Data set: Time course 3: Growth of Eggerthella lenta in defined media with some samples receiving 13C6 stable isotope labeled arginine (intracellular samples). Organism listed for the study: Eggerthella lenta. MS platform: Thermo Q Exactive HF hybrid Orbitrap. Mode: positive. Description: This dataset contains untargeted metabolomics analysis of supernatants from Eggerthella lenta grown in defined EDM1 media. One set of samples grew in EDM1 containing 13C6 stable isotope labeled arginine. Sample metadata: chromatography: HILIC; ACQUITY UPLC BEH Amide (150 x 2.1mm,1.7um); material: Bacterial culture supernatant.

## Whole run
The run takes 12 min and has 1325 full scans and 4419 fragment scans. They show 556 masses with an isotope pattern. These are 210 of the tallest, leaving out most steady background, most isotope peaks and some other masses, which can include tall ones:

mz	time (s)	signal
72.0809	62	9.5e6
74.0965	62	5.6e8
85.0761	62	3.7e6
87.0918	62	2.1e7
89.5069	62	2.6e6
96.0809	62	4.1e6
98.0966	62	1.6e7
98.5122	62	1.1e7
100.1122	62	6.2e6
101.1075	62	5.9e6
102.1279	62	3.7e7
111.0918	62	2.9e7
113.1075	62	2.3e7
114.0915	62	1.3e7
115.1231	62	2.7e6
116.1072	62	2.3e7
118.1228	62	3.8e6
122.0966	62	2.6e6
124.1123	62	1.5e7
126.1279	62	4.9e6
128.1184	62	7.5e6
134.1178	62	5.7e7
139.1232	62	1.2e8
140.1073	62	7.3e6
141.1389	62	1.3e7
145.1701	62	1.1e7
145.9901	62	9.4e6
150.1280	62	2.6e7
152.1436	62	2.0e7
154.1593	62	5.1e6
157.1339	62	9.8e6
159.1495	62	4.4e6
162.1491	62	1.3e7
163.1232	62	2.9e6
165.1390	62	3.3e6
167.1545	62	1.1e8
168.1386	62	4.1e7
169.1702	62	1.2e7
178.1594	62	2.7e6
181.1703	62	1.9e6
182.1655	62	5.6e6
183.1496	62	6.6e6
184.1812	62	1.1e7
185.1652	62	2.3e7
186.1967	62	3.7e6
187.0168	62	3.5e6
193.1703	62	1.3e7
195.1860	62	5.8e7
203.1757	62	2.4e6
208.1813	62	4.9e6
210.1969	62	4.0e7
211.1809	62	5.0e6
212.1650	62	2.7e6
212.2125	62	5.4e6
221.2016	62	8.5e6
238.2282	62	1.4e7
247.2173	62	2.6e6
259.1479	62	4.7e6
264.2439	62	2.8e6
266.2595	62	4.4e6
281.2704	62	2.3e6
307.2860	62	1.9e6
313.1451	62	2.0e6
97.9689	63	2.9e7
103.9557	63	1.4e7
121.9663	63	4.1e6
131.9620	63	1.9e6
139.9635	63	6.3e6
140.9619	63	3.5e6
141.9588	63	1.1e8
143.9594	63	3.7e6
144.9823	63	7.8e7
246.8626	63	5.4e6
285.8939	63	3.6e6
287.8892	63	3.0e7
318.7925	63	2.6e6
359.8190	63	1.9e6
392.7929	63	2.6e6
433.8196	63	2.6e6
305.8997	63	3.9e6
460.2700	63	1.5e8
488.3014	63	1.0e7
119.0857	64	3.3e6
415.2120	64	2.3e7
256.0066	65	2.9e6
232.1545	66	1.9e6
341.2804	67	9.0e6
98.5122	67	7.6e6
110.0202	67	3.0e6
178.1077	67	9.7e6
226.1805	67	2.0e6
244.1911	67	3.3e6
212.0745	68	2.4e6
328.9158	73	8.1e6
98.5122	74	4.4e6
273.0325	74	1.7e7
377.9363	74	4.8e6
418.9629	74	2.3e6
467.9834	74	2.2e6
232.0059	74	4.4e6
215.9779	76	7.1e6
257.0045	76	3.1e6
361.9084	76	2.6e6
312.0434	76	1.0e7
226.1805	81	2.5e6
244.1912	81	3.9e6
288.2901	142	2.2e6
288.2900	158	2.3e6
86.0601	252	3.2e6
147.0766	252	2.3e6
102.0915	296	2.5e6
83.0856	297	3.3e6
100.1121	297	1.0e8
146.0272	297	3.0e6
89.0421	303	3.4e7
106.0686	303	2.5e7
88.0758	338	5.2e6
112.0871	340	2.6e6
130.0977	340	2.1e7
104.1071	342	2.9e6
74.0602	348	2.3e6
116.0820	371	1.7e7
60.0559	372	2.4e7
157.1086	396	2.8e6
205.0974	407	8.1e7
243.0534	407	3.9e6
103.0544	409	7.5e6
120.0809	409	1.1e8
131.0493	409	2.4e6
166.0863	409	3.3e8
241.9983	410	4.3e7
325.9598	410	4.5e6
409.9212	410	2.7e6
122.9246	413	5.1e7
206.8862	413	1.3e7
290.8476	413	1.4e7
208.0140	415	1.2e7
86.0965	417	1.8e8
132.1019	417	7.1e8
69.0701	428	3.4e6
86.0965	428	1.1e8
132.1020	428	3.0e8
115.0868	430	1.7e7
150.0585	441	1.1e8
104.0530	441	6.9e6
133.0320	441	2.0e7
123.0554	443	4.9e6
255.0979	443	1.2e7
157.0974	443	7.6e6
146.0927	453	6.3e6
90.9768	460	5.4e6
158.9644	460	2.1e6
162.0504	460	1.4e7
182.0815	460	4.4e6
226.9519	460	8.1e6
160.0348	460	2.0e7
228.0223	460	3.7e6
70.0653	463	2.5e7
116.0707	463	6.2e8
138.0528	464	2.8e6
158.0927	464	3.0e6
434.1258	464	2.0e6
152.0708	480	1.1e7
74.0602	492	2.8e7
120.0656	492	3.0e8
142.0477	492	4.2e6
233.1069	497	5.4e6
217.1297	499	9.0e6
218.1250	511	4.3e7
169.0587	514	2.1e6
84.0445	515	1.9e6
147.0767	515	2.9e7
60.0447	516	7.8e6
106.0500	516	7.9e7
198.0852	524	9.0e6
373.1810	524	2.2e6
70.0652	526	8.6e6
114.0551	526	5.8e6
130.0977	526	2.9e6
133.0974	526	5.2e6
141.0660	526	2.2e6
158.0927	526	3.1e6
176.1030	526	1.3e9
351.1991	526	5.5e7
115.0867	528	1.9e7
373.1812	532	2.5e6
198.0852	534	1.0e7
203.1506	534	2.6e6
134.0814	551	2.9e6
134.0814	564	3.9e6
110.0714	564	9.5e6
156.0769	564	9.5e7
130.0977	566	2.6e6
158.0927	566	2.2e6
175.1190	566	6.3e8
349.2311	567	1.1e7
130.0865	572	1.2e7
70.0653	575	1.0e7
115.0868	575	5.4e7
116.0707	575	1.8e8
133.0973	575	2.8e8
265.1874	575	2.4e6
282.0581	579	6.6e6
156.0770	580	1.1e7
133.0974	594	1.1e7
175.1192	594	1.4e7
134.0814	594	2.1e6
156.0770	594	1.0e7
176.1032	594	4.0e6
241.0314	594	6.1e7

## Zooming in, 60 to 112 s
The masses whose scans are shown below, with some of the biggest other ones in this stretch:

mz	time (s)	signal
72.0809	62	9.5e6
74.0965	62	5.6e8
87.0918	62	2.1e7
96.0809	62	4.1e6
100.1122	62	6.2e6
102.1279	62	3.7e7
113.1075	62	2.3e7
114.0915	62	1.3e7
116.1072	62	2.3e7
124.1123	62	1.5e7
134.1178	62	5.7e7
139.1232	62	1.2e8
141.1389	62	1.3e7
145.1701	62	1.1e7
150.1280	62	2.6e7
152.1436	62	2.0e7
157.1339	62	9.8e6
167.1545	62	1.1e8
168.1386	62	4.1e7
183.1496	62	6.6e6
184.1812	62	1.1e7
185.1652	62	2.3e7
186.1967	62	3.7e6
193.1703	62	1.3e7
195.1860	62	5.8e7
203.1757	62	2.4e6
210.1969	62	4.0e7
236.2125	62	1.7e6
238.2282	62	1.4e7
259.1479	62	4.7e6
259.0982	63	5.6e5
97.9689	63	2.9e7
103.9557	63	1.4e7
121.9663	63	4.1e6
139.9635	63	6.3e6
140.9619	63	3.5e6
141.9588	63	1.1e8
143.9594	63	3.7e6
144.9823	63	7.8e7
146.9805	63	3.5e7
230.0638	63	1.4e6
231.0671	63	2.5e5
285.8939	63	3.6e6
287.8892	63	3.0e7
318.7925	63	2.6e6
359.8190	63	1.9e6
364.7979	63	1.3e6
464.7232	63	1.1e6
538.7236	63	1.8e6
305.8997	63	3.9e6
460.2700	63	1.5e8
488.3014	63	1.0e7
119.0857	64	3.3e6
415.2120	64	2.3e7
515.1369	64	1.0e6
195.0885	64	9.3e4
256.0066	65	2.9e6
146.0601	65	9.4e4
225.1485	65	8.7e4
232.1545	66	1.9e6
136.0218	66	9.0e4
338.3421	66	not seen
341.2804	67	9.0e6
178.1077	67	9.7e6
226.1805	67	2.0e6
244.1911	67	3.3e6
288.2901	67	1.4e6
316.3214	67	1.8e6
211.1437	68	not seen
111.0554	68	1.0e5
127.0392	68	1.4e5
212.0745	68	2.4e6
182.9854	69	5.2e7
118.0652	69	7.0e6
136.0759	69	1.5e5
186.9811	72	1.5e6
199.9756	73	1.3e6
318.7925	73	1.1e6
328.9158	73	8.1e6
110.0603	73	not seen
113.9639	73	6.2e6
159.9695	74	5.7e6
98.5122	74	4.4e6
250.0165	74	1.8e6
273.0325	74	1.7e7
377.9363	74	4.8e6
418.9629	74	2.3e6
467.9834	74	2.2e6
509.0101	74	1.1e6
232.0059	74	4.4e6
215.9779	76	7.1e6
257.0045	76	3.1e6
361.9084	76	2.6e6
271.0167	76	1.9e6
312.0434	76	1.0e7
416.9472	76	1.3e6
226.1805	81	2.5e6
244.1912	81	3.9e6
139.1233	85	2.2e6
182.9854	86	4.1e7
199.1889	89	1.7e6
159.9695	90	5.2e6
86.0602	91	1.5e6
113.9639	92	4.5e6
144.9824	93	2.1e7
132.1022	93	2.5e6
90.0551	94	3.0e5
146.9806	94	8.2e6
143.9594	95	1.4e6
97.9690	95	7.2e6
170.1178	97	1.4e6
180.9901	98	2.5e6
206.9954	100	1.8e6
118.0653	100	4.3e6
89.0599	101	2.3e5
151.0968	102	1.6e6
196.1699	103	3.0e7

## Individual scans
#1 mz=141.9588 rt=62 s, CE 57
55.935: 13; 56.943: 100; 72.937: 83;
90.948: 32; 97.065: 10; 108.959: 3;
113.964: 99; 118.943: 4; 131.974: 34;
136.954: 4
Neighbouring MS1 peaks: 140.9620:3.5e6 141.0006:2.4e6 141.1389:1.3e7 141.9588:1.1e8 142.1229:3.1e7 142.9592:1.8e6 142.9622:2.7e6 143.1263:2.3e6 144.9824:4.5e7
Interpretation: Reads as inorganic or metal-containing ion.

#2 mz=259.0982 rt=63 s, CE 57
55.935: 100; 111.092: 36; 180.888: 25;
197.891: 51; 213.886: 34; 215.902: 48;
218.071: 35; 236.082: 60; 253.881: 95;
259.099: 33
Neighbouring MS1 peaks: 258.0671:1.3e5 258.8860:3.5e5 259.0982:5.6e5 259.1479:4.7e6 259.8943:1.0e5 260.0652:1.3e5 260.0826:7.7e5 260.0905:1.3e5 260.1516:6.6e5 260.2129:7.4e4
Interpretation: Unknown. The spectrum may be mixed.

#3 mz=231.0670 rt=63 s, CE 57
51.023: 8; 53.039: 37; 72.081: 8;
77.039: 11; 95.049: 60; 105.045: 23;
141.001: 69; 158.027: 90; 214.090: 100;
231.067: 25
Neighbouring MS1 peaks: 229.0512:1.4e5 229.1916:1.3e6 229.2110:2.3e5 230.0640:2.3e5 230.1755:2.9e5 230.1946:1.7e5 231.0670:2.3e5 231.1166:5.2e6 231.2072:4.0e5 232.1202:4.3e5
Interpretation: By mass alone: 105.045 C6H5N2+, 95.049 C6H7O+, 77.039 C6H5+, 53.039 C4H5+, 51.023 C4H3+. The spectrum may be mixed.

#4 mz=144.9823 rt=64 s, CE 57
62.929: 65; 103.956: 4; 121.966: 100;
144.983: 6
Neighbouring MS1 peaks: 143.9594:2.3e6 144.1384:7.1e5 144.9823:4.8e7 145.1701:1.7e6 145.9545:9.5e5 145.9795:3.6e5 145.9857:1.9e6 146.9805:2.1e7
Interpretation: Reads as inorganic or metal-containing ion.

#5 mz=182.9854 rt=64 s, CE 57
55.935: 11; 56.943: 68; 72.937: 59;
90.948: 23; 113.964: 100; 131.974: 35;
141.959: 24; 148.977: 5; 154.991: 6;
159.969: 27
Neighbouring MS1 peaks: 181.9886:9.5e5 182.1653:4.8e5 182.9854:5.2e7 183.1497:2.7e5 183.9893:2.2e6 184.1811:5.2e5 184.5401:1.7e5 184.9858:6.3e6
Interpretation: Reads as inorganic or metal-containing ion.

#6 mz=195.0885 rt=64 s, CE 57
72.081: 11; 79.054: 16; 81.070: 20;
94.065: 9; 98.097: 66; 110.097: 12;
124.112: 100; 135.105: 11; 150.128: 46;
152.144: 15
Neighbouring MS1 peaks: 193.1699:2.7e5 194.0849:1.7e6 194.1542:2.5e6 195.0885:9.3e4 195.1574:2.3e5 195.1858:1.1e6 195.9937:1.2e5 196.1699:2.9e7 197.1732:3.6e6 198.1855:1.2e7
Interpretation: By mass alone: 124.112 C8H14N+, 98.097 C6H12N+, 94.065 C6H8N+, 79.054 C6H7+, 72.081 C4H10N+. The spectrum may be mixed.

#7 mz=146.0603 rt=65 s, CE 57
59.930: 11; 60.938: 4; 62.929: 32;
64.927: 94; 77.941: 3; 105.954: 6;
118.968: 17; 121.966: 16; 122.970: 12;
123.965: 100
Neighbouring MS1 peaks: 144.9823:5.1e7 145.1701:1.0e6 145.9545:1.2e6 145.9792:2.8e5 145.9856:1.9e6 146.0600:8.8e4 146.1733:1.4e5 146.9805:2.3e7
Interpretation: Reads as inorganic or metal-containing ion. The spectrum may be mixed.

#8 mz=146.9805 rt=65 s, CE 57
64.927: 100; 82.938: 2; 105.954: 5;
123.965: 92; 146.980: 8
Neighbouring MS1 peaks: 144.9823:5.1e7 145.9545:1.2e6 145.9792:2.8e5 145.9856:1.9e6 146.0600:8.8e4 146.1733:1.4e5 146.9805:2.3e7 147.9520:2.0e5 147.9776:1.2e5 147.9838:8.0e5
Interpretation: Reads as inorganic or metal-containing ion.

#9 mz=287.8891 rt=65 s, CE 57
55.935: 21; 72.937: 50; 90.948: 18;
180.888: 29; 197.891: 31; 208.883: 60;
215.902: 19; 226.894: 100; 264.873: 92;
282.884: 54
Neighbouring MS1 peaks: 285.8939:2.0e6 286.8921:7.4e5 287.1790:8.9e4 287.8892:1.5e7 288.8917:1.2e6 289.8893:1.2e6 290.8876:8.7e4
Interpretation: Reads as inorganic or metal-containing ion.

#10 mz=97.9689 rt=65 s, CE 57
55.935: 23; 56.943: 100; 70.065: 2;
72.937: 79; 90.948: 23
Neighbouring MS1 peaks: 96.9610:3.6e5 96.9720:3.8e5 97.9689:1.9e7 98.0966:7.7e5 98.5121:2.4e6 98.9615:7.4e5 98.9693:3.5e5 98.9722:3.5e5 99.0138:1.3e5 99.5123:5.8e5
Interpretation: Reads as inorganic or metal-containing ion.

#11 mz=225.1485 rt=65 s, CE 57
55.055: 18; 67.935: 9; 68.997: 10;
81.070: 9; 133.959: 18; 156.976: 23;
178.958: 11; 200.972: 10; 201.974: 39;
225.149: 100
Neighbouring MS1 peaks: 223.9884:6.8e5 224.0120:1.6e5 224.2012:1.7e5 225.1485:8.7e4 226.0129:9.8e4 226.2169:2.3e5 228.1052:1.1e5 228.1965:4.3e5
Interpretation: Best ion formula, uncertain: C13H21O3+. This scan alone may not settle the call.

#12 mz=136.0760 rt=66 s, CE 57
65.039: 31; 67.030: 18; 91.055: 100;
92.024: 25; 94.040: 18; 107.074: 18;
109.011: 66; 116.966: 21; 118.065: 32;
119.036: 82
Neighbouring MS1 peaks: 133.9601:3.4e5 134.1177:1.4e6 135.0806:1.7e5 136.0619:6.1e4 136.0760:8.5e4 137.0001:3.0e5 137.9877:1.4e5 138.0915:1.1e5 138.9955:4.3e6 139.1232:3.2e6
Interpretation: Best ion formula, uncertain: C8H10NO+.

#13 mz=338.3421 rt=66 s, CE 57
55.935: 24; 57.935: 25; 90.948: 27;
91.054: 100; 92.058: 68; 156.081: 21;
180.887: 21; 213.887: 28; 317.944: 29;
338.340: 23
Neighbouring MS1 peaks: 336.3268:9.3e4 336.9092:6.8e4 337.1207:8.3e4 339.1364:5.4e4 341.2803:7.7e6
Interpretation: Ion formula C22H44NO+; adduct and structure open. This scan alone may not settle the call. Some main peaks are unassigned, so the spectrum may be mixed.

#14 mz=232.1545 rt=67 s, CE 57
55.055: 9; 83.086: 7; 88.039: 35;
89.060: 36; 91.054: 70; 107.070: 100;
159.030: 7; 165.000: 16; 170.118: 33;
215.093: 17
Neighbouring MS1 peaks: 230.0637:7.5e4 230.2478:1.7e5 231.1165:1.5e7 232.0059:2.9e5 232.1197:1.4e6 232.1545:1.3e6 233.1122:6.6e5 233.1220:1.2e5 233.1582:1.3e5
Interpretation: Best ion formula, uncertain: C11H22NO4+. The spectrum may be mixed.
Peak assignments:
170.118 C9H16NO2+ loss of C2H6O2
107.070 C4H11O3+
91.054 C7H7+
89.060 C4H9O2+
88.039 C3H6NO2+
83.086 C6H11+
55.055 C4H7+

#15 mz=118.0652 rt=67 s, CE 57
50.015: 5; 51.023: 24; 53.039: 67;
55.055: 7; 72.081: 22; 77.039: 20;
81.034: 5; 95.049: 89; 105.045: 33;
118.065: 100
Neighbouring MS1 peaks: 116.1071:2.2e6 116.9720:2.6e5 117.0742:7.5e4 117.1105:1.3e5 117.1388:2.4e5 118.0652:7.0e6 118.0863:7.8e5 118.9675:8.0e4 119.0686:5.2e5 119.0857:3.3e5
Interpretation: Ion formula C8H8N+; adduct and structure open.

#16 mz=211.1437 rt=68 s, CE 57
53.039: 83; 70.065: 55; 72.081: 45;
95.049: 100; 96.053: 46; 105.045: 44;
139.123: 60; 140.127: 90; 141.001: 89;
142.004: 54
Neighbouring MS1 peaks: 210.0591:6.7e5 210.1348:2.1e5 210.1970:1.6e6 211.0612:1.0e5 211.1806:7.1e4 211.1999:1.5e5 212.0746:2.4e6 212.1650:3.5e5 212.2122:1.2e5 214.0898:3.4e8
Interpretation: Best ion formula, uncertain: C11H19N2O2+.
Peak assignments:
139.123 C8H15N2+ loss of C3H4O2
105.045 C6H5N2+
95.049 C6H7O+
72.081 C4H10N+
70.065 C4H8N+
53.039 C4H5+

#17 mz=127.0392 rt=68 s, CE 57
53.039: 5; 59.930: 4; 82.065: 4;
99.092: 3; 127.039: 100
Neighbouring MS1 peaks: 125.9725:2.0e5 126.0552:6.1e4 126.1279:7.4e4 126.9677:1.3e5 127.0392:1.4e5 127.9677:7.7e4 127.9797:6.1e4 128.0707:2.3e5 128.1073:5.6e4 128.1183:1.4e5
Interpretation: Ion formula C6H7O3+; adduct and structure open. The spectrum may be mixed.

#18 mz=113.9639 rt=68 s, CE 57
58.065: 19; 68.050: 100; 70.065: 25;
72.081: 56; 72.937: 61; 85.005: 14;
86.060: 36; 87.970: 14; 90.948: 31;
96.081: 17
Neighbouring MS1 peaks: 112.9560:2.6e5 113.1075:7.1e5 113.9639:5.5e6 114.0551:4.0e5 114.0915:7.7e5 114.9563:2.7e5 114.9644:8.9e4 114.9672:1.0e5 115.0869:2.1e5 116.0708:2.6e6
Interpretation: Probably not a sample metabolite as such: iron adduct ion, FeC2H4NO+. This scan alone may not settle the call.

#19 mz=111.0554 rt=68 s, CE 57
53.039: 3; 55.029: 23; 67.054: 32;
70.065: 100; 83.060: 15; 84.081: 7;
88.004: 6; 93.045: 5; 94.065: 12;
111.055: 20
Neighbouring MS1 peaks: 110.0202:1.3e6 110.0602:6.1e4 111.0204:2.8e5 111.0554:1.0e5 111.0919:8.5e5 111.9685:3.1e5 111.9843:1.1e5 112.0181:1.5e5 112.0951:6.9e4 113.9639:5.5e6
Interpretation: Best ion formula, uncertain: C5H7N2O+. The spectrum may be mixed.

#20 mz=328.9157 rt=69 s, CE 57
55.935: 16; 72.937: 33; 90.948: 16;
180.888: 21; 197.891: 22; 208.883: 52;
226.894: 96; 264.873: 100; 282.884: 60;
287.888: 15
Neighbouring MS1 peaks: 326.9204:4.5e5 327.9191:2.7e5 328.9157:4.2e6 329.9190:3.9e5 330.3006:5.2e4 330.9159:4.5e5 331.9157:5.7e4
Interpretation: Reads as inorganic or metal-containing ion.

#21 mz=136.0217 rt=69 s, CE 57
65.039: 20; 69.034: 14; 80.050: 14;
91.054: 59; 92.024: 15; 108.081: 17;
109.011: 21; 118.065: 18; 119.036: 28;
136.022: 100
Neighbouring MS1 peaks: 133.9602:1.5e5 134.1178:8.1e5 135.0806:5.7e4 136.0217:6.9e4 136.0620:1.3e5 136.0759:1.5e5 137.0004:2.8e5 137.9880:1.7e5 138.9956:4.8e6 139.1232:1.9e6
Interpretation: Best ion formula, uncertain: C7H6NS+. The spectrum may be mixed.

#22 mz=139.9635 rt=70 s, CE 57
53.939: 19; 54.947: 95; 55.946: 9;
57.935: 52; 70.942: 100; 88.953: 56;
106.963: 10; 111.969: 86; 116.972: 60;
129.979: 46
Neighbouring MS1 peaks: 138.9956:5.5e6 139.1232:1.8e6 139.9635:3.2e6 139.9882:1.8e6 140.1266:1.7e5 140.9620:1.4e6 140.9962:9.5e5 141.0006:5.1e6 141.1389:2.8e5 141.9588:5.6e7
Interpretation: Reads as inorganic or metal-containing ion.

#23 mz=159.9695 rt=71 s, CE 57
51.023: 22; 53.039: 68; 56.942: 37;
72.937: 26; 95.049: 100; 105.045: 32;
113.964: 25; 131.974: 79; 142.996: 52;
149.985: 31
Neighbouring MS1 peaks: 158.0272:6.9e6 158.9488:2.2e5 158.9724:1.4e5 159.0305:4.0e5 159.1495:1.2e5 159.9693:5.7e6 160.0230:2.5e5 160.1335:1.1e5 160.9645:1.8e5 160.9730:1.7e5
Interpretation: Probably not a sample metabolite as such: iron adduct ion, FeC3H6NO3+. This scan alone may not settle the call.

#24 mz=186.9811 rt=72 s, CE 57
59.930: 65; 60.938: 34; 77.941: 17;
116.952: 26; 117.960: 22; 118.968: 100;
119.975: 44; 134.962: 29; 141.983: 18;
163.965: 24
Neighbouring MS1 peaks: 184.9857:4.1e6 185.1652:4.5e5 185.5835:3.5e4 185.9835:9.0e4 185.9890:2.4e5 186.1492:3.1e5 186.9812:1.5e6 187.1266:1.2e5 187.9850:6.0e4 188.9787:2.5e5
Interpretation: Reads as inorganic or metal-containing ion.

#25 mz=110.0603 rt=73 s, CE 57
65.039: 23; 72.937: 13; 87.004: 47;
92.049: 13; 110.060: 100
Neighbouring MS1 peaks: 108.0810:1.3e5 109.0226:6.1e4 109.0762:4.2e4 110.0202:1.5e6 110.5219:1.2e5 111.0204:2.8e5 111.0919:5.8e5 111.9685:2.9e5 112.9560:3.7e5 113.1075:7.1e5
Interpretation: Ion C6H8NO+, likely [M+H]+ of C6H7NO; structure open.

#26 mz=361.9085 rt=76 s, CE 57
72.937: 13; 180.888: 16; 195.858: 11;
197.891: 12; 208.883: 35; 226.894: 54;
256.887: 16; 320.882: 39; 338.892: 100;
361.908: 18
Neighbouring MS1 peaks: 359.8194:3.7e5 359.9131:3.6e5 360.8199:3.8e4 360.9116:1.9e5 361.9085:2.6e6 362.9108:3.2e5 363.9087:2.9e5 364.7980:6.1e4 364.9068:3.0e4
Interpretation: Reads as inorganic or metal-containing ion.

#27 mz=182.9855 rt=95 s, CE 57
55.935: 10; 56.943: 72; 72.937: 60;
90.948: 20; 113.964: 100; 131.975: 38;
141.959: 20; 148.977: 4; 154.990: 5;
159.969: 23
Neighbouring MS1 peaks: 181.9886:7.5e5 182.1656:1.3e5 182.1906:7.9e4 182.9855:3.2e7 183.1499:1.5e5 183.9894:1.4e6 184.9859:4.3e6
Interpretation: Reads as inorganic or metal-containing ion.

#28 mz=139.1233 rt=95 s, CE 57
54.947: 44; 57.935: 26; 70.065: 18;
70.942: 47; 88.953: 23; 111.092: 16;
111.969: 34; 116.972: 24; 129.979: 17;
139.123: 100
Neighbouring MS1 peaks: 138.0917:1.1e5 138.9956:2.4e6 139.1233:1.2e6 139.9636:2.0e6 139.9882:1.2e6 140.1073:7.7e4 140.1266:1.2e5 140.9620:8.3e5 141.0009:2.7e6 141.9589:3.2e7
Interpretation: Best ion formula, uncertain: C8H15N2+. Some main peaks are unassigned, so the spectrum may be mixed. The spectrum may be mixed.

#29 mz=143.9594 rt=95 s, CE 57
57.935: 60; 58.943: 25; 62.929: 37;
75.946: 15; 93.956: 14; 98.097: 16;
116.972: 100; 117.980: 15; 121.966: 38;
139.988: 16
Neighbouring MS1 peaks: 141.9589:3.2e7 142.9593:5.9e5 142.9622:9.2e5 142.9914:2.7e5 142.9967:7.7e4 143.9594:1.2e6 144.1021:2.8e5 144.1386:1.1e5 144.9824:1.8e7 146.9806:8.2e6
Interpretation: Reads as inorganic or metal-containing ion.

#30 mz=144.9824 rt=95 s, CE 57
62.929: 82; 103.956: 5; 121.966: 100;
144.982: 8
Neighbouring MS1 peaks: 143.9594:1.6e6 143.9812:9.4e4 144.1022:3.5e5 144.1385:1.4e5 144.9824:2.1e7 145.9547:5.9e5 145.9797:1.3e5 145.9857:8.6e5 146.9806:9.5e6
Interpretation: Reads as inorganic or metal-containing ion.

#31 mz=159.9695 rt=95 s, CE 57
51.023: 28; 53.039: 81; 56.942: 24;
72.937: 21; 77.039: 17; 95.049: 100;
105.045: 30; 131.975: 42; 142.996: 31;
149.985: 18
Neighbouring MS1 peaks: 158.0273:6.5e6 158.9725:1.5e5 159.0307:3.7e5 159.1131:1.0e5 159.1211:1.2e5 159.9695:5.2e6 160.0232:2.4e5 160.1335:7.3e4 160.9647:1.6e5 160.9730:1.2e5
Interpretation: Losses from the precursor: CO to 131.975.

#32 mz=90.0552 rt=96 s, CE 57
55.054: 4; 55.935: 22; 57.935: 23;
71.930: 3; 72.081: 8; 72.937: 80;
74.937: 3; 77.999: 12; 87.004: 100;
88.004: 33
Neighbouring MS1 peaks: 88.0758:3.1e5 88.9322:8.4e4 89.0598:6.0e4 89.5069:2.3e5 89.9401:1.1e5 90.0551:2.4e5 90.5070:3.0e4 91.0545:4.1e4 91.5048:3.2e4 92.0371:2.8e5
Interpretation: Ion formula C3H8NO2+; adduct and structure open. Some main peaks are unassigned, so the spectrum may be mixed. The spectrum may be mixed.

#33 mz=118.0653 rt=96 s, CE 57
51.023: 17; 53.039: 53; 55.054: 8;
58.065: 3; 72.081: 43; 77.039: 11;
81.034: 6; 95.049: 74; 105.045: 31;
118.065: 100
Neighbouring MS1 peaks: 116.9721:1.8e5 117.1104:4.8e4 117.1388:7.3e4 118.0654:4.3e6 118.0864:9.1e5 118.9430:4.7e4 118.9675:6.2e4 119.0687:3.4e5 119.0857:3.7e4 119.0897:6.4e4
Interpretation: Ion formula C8H8N+; adduct and structure open.

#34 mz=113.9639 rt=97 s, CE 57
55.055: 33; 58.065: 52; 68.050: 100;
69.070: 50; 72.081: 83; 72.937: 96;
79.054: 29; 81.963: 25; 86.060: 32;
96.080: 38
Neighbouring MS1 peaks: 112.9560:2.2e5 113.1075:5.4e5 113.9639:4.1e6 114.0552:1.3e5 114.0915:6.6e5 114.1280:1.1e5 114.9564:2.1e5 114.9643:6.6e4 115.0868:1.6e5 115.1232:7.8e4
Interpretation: Probably not a sample metabolite as such: iron adduct ion, FeC2H4NO+. This scan alone may not settle the call.

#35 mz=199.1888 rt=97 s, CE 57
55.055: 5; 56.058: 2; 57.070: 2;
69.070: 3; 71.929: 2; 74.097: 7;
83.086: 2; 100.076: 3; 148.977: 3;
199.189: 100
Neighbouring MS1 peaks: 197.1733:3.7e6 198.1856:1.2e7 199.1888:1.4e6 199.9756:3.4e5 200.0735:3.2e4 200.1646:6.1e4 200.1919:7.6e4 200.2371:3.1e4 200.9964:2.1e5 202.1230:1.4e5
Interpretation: By mass alone: 74.097 C4H12N+.

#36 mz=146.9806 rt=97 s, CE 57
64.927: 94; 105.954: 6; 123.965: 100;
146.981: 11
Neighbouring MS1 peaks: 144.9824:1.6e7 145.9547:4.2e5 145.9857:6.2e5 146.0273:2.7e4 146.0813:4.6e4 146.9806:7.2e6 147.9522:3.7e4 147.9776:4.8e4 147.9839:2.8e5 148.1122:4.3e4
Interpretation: Reads as inorganic or metal-containing ion.

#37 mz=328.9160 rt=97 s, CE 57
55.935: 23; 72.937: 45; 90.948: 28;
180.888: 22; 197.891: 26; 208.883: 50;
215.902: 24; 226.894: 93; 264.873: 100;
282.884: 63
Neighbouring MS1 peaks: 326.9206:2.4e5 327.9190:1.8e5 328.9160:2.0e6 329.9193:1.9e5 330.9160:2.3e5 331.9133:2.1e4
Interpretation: Reads as inorganic or metal-containing ion.

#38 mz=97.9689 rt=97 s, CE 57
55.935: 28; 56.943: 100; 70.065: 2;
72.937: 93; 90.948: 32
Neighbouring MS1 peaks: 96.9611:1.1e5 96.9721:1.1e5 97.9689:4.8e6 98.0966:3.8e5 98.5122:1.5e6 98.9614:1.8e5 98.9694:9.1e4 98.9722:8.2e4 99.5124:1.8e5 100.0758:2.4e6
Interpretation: Reads as inorganic or metal-containing ion.

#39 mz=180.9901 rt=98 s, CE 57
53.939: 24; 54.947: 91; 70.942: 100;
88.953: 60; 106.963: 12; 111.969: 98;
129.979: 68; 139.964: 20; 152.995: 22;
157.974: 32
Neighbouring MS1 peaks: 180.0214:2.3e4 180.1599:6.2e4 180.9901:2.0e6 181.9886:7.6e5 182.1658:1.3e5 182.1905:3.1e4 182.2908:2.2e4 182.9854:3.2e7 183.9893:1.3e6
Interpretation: Reads as inorganic or metal-containing ion.

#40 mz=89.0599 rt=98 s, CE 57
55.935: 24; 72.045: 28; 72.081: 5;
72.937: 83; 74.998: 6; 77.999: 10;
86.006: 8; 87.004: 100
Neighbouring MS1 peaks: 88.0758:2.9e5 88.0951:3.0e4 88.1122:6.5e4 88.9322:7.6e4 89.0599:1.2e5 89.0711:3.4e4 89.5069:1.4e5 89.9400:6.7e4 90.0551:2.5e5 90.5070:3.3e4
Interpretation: Ion formula C4H9O2+; adduct and structure open. This scan alone may not settle the call. Some main peaks are unassigned, so the spectrum may be mixed. The spectrum may be mixed.

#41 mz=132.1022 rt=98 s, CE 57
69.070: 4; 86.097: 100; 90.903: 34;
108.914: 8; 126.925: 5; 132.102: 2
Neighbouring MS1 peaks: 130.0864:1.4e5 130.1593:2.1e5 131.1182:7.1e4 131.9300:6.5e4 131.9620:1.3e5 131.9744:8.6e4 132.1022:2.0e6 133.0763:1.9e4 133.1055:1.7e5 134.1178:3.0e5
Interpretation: [M+H]+ of C6H13NO2; a weak lead is Leucine, CC(C)CC(N)C(=O)O or something close to it.
Peak assignments:
132.102 C6H14NO2+ precursor
86.097 C5H12N+ loss of CH2O2

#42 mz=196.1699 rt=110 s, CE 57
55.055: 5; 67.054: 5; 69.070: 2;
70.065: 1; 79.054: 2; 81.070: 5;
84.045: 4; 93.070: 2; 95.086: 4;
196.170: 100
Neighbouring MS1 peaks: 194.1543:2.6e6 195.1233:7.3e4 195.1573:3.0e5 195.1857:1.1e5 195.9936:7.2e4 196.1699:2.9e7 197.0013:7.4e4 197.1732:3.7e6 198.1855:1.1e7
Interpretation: Ion C12H22NO+, likely [M+H]+ of C12H21NO; structure open.
Possible structures for C12H21NO [M+H]+ (probability):
5-[(E)-oct-1-enyl]pyrrolidin-2-one, CCCCCCC=CC1CCC(=O)N1: 16%
other: 84%
Peak assignments:
196.170 C12H22NO+ precursor
95.086 C7H11+
93.070 C7H9+
84.045 C4H6NO+
81.070 C6H9+
79.054 C6H7+
70.065 C4H8N+
69.070 C5H9+
67.054 C5H7+
55.055 C4H7+

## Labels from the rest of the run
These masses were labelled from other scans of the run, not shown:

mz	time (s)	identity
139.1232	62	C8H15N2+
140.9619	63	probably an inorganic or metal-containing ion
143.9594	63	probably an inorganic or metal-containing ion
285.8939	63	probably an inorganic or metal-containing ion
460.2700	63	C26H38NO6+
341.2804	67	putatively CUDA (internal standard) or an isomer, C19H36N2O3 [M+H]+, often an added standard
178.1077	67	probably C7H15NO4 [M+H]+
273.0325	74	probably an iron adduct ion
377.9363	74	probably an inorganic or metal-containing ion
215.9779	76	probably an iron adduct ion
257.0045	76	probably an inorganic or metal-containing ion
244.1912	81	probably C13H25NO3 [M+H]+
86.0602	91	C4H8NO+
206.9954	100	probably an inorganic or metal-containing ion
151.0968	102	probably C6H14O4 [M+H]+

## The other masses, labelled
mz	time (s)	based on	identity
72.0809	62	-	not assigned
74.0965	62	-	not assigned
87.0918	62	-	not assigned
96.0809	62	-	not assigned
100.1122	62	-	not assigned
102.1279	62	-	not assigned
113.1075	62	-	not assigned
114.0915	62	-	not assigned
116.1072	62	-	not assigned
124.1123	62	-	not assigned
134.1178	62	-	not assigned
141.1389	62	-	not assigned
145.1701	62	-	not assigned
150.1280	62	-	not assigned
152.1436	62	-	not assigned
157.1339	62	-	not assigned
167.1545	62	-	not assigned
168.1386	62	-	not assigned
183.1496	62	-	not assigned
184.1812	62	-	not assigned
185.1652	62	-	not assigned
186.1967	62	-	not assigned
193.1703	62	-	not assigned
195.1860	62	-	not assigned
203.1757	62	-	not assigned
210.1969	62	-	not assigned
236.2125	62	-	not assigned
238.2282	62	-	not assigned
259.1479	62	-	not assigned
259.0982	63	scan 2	not assigned
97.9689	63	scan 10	probably an inorganic or metal-containing ion
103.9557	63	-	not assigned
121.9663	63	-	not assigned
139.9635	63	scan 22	probably an inorganic or metal-containing ion
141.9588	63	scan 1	probably an inorganic or metal-containing ion
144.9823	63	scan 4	probably an inorganic or metal-containing ion
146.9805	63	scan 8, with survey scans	probably an isotope peak of 144.9823
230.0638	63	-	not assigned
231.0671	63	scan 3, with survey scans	probably an isotope peak of 230.0638
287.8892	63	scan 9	probably an inorganic or metal-containing ion
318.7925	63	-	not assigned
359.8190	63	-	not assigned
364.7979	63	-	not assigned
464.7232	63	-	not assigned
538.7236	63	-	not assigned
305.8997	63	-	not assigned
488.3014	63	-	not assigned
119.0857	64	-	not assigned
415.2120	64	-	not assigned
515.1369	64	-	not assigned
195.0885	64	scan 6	not assigned
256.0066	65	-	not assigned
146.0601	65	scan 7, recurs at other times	probably an inorganic or metal-containing ion (perhaps background, or a peak's tail)
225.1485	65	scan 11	tentatively C13H21O3+
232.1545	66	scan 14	tentatively C11H22NO4+ (the spectrum may be mixed)
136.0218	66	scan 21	tentatively C7H6NS+ (the spectrum may be mixed)
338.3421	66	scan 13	probably C22H44NO+ (the spectrum may be mixed) (not in the survey scan, so doubtful)
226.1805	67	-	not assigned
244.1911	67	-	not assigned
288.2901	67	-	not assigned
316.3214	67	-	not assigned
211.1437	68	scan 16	tentatively C11H19N2O2+ (not in the survey scan, so doubtful)
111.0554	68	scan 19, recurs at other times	tentatively C5H7N2O+ (the spectrum may be mixed) (perhaps background, or a peak's tail)
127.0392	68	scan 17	probably C6H7O3+ (the spectrum may be mixed)
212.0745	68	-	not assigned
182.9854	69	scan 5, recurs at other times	probably an inorganic or metal-containing ion (perhaps background, or a peak's tail)
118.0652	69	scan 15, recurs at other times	probably C8H8N+ (perhaps background, or a peak's tail)
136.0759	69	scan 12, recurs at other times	tentatively C8H10NO+ (perhaps background, or a peak's tail)
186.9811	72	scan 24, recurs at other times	probably an inorganic or metal-containing ion (perhaps background, or a peak's tail)
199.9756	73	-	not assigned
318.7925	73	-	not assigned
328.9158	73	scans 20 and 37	probably an inorganic or metal-containing ion
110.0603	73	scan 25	probably C6H7NO [M+H]+ (not in the survey scan, so doubtful)
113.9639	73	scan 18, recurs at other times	probably an iron adduct ion (perhaps background, or a peak's tail)
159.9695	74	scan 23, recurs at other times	probably an iron adduct ion (perhaps background, or a peak's tail)
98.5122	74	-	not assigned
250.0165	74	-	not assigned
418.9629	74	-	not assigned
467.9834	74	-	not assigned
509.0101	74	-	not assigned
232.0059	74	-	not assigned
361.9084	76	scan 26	probably an inorganic or metal-containing ion
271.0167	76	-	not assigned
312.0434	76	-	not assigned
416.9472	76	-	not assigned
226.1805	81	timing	probably [M+H-H2O]+ of the molecule that gives 244.1912 (C13H25NO3)
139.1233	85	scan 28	tentatively C8H15N2+ (the spectrum may be mixed)
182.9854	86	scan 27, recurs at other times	probably an inorganic or metal-containing ion (perhaps background, or a peak's tail)
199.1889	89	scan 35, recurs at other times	not assigned (perhaps background, or a peak's tail)
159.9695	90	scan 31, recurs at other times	not assigned (perhaps background, or a peak's tail)
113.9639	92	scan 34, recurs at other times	probably an iron adduct ion (perhaps background, or a peak's tail)
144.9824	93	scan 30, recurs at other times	probably an inorganic or metal-containing ion (perhaps background, or a peak's tail)
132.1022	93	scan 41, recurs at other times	tentatively Leucine or an isomer, C6H13NO2 [M+H]+ (perhaps background, or a peak's tail)
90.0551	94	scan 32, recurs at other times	probably C3H8NO2+ (the spectrum may be mixed) (perhaps background, or a peak's tail)
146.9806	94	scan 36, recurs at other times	probably an inorganic or metal-containing ion (perhaps background, or a peak's tail)
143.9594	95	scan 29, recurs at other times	probably an inorganic or metal-containing ion (perhaps background, or a peak's tail)
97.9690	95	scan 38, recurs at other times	probably an inorganic or metal-containing ion (perhaps background, or a peak's tail)
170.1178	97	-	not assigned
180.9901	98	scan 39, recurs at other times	probably an inorganic or metal-containing ion (perhaps background, or a peak's tail)
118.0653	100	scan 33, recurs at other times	probably C8H8N+ (perhaps background, or a peak's tail)
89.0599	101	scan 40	probably C4H9O2+ (the spectrum may be mixed)
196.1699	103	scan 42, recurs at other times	probably C12H21NO [M+H]+ (perhaps background, or a peak's tail)

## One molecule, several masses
- At 81 s, 2 masses probably come from one molecule, C13H25NO3: 244.1912 [M+H]+ and 226.1805 [M+H-H2O]+.